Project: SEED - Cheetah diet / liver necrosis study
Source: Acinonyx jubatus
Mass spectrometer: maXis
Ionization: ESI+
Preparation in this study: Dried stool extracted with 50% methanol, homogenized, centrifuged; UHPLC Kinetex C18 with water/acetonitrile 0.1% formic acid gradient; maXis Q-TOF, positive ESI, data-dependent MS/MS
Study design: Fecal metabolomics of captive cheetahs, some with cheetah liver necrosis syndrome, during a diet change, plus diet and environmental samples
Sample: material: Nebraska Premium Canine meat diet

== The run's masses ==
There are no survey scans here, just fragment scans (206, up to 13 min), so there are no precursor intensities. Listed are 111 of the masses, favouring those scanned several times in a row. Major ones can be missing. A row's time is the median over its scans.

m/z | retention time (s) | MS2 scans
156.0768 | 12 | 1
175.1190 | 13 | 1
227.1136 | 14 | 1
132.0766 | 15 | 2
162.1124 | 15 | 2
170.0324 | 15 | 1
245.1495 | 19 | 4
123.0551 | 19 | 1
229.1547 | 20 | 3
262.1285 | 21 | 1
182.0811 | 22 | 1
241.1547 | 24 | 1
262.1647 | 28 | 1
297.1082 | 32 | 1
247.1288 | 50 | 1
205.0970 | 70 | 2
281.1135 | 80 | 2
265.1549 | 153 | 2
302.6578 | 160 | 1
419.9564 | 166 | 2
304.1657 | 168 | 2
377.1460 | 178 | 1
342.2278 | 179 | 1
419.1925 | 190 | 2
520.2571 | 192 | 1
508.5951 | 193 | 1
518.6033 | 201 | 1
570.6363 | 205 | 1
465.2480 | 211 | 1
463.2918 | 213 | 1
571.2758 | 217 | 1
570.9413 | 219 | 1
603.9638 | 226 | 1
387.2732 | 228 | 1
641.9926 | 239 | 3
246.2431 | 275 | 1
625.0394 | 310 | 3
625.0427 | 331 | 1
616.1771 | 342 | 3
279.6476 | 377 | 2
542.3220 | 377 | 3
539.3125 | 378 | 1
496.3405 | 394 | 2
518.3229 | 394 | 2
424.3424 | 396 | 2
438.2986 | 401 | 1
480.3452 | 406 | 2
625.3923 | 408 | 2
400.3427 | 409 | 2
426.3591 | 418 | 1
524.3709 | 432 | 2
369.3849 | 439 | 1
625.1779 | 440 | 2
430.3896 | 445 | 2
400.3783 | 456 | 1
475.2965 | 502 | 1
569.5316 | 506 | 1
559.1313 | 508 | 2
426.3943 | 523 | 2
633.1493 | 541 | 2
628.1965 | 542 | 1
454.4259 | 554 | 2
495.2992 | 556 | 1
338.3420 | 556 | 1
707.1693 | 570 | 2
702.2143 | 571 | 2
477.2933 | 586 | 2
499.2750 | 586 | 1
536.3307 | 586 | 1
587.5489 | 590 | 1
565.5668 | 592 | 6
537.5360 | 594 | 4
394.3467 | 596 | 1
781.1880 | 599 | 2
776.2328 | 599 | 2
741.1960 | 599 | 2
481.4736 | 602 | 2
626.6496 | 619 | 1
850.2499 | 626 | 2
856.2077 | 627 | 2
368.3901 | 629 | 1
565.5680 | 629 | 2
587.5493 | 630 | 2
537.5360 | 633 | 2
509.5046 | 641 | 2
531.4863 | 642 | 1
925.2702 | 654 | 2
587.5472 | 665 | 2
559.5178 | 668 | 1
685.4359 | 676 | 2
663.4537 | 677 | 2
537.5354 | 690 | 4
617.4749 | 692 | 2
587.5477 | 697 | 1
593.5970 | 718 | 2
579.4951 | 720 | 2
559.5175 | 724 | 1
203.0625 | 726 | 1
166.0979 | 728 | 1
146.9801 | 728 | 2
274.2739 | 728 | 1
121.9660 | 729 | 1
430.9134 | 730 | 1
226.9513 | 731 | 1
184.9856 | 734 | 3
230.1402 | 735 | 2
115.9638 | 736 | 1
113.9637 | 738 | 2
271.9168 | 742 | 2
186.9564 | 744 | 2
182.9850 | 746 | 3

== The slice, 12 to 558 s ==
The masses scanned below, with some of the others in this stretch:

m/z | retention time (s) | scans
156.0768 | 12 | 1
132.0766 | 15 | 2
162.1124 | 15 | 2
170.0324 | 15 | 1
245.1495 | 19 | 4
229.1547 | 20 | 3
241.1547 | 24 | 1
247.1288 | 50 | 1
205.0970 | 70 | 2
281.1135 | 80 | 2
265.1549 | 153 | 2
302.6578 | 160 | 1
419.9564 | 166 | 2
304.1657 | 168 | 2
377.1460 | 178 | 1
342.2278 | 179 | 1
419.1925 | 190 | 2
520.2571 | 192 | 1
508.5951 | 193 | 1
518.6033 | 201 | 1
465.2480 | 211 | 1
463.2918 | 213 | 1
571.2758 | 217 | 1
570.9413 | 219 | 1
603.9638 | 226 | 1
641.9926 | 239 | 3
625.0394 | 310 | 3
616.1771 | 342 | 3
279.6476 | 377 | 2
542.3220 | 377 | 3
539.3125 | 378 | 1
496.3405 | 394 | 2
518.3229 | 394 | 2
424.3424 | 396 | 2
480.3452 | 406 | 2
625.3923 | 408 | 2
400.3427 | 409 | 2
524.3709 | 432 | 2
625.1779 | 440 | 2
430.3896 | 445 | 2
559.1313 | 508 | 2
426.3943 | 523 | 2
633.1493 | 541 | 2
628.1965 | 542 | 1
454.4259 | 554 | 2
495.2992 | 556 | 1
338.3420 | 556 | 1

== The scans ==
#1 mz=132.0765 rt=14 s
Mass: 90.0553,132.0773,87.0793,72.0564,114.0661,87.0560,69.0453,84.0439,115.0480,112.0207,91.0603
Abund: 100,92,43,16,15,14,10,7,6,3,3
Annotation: Creatine, C4H9N3O2, [M+H]+, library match (level 2). SMILES CN(CC(=O)O)C(=N)N.
Annotated peaks: 132.0773: C4H10N3O2+ precursor; 114.0661: C4H8N3O+ loss of H2O; 90.0553: C3H8NO2+ loss of CH2N2; 87.0560: C3H7N2O+ loss of CH3NO; 69.0453: C3H5N2+ loss of CH5NO2

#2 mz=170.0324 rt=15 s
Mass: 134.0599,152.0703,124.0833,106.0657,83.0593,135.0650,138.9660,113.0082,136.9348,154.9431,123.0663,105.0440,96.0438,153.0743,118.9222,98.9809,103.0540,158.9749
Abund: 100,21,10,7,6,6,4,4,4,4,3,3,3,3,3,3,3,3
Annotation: Appears at about the same time as scan 1, and the two masses fit one molecule, C4H9N3O2, as [M+H]+ there and [M+K]+ here. That would make the ion C4H9KN3O2+.

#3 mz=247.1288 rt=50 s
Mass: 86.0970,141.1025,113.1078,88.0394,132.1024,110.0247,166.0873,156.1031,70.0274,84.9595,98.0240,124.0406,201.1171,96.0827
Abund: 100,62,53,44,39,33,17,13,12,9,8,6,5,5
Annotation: [M+H]+ of C10H18N2O5; a weak lead is aspartylleucine, CC(C)CC(NC(=O)C(N)CC(=O)O)C(=O)O or something close to it. (p = 0.63).
Annotated peaks: 166.0873: C9H12NO2+; 141.1025: C7H13N2O+; 132.1024: C6H14NO2+; 113.1078: C6H13N2+; 110.0247: C5H4NO2+; 98.0240: C4H4NO2+; 88.0394: C3H6NO2+; 86.0970: C5H12N+

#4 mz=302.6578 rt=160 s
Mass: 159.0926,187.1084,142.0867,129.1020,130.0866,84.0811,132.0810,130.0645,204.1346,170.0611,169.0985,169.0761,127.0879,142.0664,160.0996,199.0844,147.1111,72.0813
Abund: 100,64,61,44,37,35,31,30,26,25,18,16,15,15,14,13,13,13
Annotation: By mass alone: 84.0811 C5H10N+, 72.0813 C4H10N+. Possible markers: 84.0811 (lysine or pipecolate immonium).

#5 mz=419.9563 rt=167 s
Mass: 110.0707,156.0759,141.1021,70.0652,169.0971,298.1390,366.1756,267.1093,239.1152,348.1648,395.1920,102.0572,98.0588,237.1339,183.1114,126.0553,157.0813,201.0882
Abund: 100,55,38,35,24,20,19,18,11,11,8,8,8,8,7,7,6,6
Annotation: By mass alone: 126.0553 C6H8NO2+, 110.0707 C5H8N3+, 70.0652 C4H8N+. Possible markers: 110.0707 (histidine immonium), 70.0652 (proline immonium).

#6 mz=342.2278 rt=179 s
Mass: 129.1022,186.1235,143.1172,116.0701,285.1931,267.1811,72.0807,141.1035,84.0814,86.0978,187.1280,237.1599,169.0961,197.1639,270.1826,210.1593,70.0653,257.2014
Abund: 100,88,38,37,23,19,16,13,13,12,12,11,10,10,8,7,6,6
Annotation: Best ion formula, uncertain: C18H32NO5+. The call may need more than this one scan.

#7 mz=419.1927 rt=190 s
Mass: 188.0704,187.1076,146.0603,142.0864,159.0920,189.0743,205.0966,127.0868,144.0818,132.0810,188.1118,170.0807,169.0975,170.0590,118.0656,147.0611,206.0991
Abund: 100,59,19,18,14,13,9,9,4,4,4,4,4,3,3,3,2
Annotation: [M+H]+ of C20H26N4O6; probably CC(C)C(NC(=O)C(N)CC(=O)O)C(=O)NC(Cc1c[nH]c2ccccc12)C(=O)O or a near isomer. (p = 0.77).
Annotated peaks: 205.0966: C11H13N2O2+; 188.0704: C11H10NO2+; 187.1076: C8H15N2O3+; 159.0920: C10H11N2+; 146.0603: C9H8NO+; 144.0818: C10H10N+; 142.0864: C7H12NO2+; 132.0810: C9H10N+; 127.0868: C6H11N2O+

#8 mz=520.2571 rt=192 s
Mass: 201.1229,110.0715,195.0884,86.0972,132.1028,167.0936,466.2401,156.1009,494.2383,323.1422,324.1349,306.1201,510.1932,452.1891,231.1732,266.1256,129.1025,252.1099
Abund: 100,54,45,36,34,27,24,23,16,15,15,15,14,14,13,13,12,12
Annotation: By mass alone: 132.1028 C6H14NO2+, 129.1025 C6H13N2O+, 86.0972 C5H12N+. Possible markers: 86.0972 (leucine or isoleucine immonium).

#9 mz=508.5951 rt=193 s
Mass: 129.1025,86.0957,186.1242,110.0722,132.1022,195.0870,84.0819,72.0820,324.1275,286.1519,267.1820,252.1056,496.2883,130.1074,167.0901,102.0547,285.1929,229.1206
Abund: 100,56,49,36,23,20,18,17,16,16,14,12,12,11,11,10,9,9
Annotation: By mass alone: 132.1022 C6H14NO2+, 129.1025 C6H13N2O+, 102.0547 C4H8NO2+, 86.0957 C5H12N+. Possible markers: 86.0957 (leucine or isoleucine immonium).

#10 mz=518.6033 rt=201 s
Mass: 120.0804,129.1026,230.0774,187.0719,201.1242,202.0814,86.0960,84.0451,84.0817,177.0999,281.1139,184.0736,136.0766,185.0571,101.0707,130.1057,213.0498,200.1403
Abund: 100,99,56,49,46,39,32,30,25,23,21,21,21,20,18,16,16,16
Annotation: By mass alone: 136.0766 C8H10NO+, 129.1026 C6H13N2O+, 120.0804 C8H10N+, 101.0707 C4H9N2O+, 86.0960 C5H12N+, 84.0817 C5H10N+, 84.0451 C4H6NO+. Possible markers: 136.0766 (tyrosine immonium), 120.0804 (phenylalanine immonium), 84.0817 (lysine or pipecolate immonium).

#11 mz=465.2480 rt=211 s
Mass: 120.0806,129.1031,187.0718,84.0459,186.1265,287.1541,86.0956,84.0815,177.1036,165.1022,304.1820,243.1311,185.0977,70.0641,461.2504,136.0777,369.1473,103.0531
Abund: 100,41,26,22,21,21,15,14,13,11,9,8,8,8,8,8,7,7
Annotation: By mass alone: 129.1031 C6H13N2O+, 120.0806 C8H10N+, 84.0815 C5H10N+. Possible markers: 120.0806 (phenylalanine immonium).

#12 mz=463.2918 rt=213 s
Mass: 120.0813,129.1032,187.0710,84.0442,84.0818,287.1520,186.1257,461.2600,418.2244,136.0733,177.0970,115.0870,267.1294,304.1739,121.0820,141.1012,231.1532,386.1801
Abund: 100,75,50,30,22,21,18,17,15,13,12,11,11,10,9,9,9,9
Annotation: Best ion formula, uncertain: C24H39N4O5+. (p = 0.79).
Annotated peaks: 187.0710: C7H11N2O4+; 129.1032: C6H13N2O+; 120.0813: C8H10N+; 115.0870: C5H11N2O+; 84.0818: C5H10N+; 84.0442: C4H6NO+

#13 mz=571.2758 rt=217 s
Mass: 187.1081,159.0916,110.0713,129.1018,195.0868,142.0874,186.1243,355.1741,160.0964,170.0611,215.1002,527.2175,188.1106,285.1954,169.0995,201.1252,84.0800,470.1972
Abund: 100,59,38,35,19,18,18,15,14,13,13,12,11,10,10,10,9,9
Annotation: By mass alone: 159.0916 C10H11N2+, 110.0713 C5H8N3+, 84.0800 C5H10N+. Possible markers: 159.0916 (tryptophan immonium), 110.0713 (histidine immonium).

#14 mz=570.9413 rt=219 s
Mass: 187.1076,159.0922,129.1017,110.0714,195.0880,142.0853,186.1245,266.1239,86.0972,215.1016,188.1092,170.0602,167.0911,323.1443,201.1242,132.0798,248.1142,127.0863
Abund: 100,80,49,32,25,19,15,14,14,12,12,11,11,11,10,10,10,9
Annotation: By mass alone: 159.0922 C10H11N2+, 86.0972 C5H12N+. Possible markers: 159.0922 (tryptophan immonium).

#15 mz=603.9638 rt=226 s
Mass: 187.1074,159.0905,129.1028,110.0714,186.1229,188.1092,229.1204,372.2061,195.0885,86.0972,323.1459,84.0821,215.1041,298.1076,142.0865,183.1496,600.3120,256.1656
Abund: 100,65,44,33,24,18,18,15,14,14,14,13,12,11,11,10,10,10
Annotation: By mass alone: 142.0865 C7H12NO2+, 129.1028 C6H13N2O+, 86.0972 C5H12N+.

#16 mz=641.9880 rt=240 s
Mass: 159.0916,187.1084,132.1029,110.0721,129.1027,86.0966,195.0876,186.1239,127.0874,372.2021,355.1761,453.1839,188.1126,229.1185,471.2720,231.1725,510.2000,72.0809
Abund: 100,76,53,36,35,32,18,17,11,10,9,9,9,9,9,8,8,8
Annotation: By mass alone: 159.0916 C10H11N2+, 129.1027 C6H13N2O+, 127.0874 C6H11N2O+, 86.0966 C5H12N+, 72.0809 C4H10N+. Possible markers: 159.0916 (tryptophan immonium), 86.0966 (leucine or isoleucine immonium).

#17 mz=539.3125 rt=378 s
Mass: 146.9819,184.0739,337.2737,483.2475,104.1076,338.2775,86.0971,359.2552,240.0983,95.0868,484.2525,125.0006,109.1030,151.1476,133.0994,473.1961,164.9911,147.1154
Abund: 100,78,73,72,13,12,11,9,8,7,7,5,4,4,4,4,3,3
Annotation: By mass alone: 104.1076 C5H14NO+, 86.0971 C5H12N+.

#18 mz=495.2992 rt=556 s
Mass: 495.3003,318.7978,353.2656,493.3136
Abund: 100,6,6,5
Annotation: Ion formula C29H45NaO3P+; adduct and structure open. This ion alone may not settle the call.

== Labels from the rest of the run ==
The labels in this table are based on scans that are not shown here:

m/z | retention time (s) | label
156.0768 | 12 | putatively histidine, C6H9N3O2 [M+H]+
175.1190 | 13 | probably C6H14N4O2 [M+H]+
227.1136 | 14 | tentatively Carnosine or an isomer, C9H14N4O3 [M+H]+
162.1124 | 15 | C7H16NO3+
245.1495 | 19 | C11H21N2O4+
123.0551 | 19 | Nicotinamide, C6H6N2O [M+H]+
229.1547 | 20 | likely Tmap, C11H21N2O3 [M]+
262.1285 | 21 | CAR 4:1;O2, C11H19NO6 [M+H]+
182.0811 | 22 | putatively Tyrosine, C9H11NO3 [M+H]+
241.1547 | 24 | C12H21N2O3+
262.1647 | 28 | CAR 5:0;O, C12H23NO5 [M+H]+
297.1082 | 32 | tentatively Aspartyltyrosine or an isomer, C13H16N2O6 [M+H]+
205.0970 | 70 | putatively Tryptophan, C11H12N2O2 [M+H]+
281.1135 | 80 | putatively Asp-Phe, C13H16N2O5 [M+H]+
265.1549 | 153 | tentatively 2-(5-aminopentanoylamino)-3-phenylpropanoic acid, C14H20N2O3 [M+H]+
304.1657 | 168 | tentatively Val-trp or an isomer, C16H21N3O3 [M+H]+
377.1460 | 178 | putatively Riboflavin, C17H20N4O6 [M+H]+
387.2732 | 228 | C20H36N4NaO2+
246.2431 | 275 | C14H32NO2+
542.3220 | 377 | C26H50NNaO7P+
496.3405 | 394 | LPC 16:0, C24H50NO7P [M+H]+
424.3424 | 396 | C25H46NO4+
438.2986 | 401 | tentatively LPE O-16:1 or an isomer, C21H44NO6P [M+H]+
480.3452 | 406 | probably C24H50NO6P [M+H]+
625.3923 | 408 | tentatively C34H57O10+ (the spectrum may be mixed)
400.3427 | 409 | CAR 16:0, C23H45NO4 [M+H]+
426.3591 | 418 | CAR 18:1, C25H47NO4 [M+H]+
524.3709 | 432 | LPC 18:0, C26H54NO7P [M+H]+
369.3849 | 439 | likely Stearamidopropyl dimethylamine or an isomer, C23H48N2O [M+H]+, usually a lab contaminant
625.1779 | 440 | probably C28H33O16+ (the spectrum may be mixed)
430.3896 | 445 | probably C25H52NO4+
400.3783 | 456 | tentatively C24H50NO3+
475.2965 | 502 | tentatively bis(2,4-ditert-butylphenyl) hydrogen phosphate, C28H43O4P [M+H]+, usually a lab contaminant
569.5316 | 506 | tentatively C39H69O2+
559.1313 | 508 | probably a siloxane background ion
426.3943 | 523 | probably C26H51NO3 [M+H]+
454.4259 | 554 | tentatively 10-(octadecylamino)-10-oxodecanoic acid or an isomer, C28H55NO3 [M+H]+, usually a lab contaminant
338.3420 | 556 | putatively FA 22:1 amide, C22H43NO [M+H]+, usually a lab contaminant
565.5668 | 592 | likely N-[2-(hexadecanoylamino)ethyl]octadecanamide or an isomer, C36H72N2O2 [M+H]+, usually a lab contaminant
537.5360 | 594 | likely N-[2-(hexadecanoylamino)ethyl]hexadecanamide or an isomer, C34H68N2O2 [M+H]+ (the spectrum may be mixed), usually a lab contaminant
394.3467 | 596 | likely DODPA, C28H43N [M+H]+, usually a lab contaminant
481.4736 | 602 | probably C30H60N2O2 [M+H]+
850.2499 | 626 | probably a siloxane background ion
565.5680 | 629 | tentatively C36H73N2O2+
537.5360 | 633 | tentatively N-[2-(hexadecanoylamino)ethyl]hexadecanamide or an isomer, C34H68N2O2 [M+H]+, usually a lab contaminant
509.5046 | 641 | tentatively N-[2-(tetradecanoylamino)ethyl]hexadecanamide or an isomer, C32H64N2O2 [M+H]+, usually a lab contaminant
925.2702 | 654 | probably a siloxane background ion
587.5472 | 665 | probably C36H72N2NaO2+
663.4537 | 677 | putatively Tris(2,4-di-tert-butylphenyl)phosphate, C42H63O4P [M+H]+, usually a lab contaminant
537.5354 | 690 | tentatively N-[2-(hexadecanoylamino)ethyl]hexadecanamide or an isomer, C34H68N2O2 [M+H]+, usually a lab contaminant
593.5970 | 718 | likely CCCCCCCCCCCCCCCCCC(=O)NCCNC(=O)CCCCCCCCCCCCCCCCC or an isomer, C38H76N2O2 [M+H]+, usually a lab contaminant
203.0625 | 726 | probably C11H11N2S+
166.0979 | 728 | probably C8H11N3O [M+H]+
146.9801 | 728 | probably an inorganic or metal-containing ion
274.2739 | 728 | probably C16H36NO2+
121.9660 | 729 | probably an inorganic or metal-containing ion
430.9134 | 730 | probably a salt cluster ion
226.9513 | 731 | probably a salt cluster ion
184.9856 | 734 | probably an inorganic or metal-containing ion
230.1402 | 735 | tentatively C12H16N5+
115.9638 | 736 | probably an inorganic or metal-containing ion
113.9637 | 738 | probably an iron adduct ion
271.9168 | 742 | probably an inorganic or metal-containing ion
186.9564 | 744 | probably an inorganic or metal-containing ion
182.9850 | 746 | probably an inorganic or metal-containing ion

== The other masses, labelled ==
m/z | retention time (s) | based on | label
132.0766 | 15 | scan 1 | putatively Creatine, C4H9N3O2 [M+H]+
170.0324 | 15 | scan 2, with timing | probably [M+K]+ of the molecule that gives 132.0766 (putatively Creatine)
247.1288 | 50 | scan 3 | tentatively aspartylleucine or an isomer, C10H18N2O5 [M+H]+
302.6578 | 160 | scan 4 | unlabelled
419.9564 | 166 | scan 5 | unlabelled
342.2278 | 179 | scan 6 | tentatively C18H32NO5+
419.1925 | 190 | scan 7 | likely CC(C)C(NC(=O)C(N)CC(=O)O)C(=O)NC(Cc1c[nH]c2ccccc12)C(=O)O or an isomer, C20H26N4O6 [M+H]+
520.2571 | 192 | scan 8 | unlabelled
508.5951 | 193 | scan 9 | unlabelled
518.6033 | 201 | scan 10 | unlabelled
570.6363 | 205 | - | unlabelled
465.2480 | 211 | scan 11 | unlabelled
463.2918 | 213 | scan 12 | tentatively C24H39N4O5+
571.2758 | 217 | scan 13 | unlabelled
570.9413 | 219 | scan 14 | unlabelled
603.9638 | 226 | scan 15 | unlabelled
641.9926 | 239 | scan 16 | unlabelled
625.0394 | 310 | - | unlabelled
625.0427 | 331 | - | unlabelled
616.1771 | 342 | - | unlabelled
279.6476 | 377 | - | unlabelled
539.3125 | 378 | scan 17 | unlabelled
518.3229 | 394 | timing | probably [M+Na]+ of the molecule that gives 496.3405 (LPC 16:0)
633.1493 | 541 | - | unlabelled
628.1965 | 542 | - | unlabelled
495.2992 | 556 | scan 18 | probably C29H45NaO3P+
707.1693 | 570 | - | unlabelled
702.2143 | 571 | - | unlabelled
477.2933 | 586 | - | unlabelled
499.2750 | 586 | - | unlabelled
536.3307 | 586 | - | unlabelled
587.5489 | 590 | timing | probably [M+Na]+ of the molecule that gives 565.5668 (likely N-[2-(hexadecanoylamino)ethyl]octadecanamide or an isomer), usually a lab contaminant
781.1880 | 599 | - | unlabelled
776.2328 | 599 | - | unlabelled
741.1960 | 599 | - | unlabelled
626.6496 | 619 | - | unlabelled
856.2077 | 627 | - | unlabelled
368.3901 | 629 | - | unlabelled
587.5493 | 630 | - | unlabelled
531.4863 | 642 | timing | probably [M+Na]+ of the molecule that gives 509.5046 (C32H64N2O2), usually a lab contaminant
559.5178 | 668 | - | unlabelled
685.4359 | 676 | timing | probably [M+Na]+ of the molecule that gives 663.4537 (putatively Tris(2,4-di-tert-butylphenyl)phosphate), usually a lab contaminant
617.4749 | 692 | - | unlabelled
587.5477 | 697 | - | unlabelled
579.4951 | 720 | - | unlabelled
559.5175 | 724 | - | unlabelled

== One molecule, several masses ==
- At 15 s, 2 masses probably come from one molecule, putatively Creatine (C4H9N3O2): 132.0766 [M+H]+ and 170.0324 [M+K]+.
- At 394 s, 2 masses probably come from one molecule, LPC 16:0 (C24H50NO7P): 496.3405 [M+H]+ and 518.3229 [M+Na]+.
- At 592 s, 2 masses probably come from one molecule, likely N-[2-(hexadecanoylamino)ethyl]octadecanamide or an isomer (C36H72N2O2), usually a lab contaminant: 565.5668 [M+H]+ and 587.5489 [M+Na]+.
- At 641 s, 2 masses probably come from one molecule, tentatively N-[2-(tetradecanoylamino)ethyl]hexadecanamide or an isomer (C32H64N2O2), usually a lab contaminant: 509.5046 [M+H]+ and 531.4863 [M+Na]+.
- At 677 s, 2 masses probably come from one molecule, putatively Tris(2,4-di-tert-butylphenyl)phosphate (C42H63O4P), usually a lab contaminant: 663.4537 [M+H]+ and 685.4359 [M+Na]+.